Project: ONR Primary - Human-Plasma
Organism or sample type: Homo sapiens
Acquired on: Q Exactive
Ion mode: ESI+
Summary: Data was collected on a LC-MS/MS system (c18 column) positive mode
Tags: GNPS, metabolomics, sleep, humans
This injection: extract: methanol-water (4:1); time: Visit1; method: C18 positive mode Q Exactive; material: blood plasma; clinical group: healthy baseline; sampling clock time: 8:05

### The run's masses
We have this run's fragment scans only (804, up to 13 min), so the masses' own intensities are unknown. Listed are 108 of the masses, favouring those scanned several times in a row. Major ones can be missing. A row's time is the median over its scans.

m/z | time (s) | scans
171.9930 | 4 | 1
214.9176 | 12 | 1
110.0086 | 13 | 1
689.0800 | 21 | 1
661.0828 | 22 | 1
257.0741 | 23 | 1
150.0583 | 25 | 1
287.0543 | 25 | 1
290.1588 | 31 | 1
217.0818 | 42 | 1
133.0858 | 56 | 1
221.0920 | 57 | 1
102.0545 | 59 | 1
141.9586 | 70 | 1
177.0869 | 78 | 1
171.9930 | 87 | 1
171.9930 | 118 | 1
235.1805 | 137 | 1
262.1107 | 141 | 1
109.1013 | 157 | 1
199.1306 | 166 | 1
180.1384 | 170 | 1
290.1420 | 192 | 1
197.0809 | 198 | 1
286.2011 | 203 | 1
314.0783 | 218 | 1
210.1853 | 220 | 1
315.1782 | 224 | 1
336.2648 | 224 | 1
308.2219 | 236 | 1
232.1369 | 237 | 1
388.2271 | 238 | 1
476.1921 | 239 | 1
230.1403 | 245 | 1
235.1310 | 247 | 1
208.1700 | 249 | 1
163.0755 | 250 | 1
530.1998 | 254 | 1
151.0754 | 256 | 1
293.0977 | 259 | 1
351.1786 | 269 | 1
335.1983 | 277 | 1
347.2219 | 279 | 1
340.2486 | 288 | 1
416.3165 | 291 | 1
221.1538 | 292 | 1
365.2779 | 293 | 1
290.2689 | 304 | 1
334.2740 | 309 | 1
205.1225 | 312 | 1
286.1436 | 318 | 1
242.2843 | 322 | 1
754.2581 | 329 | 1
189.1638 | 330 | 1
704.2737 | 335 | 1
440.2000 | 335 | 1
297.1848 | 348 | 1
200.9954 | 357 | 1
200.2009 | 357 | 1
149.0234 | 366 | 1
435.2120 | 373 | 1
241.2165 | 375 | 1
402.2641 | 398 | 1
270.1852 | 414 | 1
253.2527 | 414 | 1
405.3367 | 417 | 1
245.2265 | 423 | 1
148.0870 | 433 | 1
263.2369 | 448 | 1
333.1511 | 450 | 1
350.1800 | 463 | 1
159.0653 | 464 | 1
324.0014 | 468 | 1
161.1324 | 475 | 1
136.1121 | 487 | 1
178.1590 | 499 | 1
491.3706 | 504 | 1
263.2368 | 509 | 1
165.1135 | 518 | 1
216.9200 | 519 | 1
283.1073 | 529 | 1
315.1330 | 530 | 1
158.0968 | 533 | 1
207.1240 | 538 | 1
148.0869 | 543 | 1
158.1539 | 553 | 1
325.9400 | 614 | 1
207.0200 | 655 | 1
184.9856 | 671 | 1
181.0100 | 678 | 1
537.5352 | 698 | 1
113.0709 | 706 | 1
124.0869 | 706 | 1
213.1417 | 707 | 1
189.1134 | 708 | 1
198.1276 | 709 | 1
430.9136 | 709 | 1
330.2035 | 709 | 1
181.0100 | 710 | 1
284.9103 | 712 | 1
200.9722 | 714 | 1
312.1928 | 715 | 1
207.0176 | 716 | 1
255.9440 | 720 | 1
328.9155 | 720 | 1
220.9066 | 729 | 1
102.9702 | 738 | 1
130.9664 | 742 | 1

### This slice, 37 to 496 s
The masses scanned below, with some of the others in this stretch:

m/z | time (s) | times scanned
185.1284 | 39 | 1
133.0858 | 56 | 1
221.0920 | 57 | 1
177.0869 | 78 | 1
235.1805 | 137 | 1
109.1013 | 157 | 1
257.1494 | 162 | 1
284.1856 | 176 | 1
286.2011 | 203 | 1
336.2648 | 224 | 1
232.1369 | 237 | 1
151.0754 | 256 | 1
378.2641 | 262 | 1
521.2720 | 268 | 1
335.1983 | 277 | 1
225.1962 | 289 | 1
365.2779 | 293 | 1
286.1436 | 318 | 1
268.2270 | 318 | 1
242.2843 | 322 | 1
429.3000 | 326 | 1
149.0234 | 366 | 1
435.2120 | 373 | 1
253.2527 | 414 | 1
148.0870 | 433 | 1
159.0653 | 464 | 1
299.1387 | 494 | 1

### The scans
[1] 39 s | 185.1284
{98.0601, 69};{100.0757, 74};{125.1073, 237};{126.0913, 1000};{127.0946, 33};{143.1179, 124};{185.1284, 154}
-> The ion is C9H17N2O2+.
Peak assignments:
  98.0601 = C5H8NO+
  100.0757 = C5H10NO+
  125.1073 = C7H13N2+
  126.0913 = C7H12NO+
  143.1179 = C7H15N2O+
  185.1284 = C9H17N2O2+ precursor

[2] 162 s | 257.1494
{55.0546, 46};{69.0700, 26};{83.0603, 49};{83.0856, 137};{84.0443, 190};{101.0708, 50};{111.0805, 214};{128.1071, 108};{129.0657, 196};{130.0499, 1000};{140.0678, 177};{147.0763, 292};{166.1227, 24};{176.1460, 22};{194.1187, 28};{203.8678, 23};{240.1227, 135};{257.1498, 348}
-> C12H21N2O4+; most likely C12H20N2O4 as [M+H]+. No structure assigned.
Peak assignments:
  55.0546 = C4H7+
  83.0603 = C4H7N2+
  83.0856 = C6H11+
  84.0443 = C4H6NO+
  101.0708 = C4H9N2O+
  111.0805 = C7H11O+
  128.1071 = C7H14NO+
  129.0657 = C5H9N2O2+
  130.0499 = C5H8NO3+
  147.0763 = C5H11N2O3+
  240.1227 = C12H18NO4+
  257.1498 = C12H21N2O4+ precursor
Ranked candidates for C12H20N2O4 [M+H]+:
  N(2)-[(2E)-3-methylhex-2-enoyl]-glutamine, CCCC(C)=CC(=O)NC(CCC(N)=O)C(=O)O (0.17)
  5-amino-2-(hept-2-enoylamino)-5-oxopentanoic acid, CCCCC=CC(=O)NC(CCC(N)=O)C(=O)O (in silico) (0.06)
  something else (0.77)

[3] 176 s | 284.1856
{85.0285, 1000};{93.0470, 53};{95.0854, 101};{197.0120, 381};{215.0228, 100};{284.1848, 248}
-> The ion is C15H26NO4+.
Peak assignments:
  85.0285 = C4H5O2+
  95.0854 = C7H11+
  284.1848 = C15H26NO4+ precursor

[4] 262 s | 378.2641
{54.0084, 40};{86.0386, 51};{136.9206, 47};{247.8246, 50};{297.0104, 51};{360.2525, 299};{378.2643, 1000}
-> The ion is C22H36NO4+.
Peak assignments:
  360.2525 = C22H34NO3+
  378.2643 = C22H36NO4+ precursor
Ranked candidates for C22H35NO4 [M+H]+:
  CCN1CC2(C)CCC(O)C34C1C(CC23)C12CCC(CC14)C(O)(CO)C2O (0.11)
  something else (0.89)

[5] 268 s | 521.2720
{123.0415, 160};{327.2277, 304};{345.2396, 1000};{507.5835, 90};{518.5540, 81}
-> C26H42NaO9+; most likely C26H42O9 as [M+Na]+. No structure assigned.
Peak assignments:
  123.0415 = C5H8NaO2+
  345.2396 = C20H34NaO3+

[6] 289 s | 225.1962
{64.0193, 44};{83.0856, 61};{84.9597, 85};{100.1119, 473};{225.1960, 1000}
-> [M+H]+ of C13H24N2O: Dicyclohexylurea, O=C(NC1CCCCC1)NC1CCCCC1.
Peak assignments:
  83.0856 = C6H11+ from *C1CCCCC1
  100.1119 = C6H14N+ from *NC1CCCCC1
  225.1960 = C13H25N2O+ precursor
Ranked candidates for C13H24N2O [M+H]+:
  Dicyclohexylurea, O=C(NC1CCCCC1)NC1CCCCC1 (0.97)
  something else (0.03)

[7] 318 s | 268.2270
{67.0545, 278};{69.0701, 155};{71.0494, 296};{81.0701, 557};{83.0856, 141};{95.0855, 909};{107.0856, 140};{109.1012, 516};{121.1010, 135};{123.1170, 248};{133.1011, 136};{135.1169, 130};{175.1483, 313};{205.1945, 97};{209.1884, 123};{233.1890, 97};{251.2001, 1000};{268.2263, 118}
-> The ion is C16H30NO2+.
Peak assignments:
  67.0545 = C5H7+
  69.0701 = C5H9+
  71.0494 = C4H7O+
  81.0701 = C6H9+
  83.0856 = C6H11+
  95.0855 = C7H11+
  107.0856 = C8H11+
  109.1012 = C8H13+
  121.1010 = C9H13+
  123.1170 = C9H15+
  133.1011 = C10H13+
  135.1169 = C10H15+
  175.1483 = C13H19+
  205.1945 = C15H25+
  233.1890 = C16H25O+
  251.2001 = C16H27O2+
  268.2263 = C16H30NO2+ precursor

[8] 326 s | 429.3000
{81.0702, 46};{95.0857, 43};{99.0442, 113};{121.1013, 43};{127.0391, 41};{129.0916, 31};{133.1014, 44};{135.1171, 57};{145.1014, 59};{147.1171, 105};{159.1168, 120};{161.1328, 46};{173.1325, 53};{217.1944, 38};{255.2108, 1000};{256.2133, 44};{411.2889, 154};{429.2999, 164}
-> The ion is C27H41O4+.
Peak assignments:
  81.0702 = C6H9+
  95.0857 = C7H11+
  99.0442 = C5H7O2+
  121.1013 = C9H13+
  127.0391 = C6H7O3+
  133.1014 = C10H13+
  135.1171 = C10H15+
  145.1014 = C11H13+
  147.1171 = C11H15+
  159.1168 = C12H15+
  161.1328 = C12H17+
  173.1325 = C13H17+
  255.2108 = C19H27+
  411.2889 = C27H39O3+
  429.2999 = C27H41O4+ precursor

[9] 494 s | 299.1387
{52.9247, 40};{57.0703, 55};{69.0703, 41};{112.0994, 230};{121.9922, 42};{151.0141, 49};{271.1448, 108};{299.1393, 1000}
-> Tentative composition C17H19N2O3+.
Peak assignments:
  57.0703 = C4H9+
  69.0703 = C5H9+
  271.1448 = C16H19N2O2+
  299.1393 = C17H19N2O3+ precursor

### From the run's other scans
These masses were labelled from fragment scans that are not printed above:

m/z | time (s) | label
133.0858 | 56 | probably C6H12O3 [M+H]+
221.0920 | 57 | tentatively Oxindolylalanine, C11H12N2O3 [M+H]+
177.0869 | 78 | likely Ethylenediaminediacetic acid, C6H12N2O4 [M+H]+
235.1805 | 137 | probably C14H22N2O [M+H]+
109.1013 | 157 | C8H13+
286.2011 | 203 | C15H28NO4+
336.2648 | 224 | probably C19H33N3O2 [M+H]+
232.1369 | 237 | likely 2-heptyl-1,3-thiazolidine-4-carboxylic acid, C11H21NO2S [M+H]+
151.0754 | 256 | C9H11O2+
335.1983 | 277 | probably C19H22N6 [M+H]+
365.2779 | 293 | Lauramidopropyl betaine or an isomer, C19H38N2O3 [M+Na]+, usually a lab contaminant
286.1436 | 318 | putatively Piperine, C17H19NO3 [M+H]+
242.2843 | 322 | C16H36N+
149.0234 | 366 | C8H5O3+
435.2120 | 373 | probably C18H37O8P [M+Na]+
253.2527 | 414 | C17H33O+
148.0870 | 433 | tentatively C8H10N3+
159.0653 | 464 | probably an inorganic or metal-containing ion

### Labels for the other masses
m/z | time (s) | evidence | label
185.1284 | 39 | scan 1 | C9H17N2O2+
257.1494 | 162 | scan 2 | probably C12H20N2O4 [M+H]+
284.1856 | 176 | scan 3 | C15H26NO4+
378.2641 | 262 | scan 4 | C22H36NO4+
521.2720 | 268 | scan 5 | probably C26H42O9 [M+Na]+
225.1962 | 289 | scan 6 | Dicyclohexylurea, C13H24N2O [M+H]+, usually a lab contaminant
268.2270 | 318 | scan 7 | C16H30NO2+
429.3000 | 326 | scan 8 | C27H41O4+
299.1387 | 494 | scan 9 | tentatively C17H19N2O3+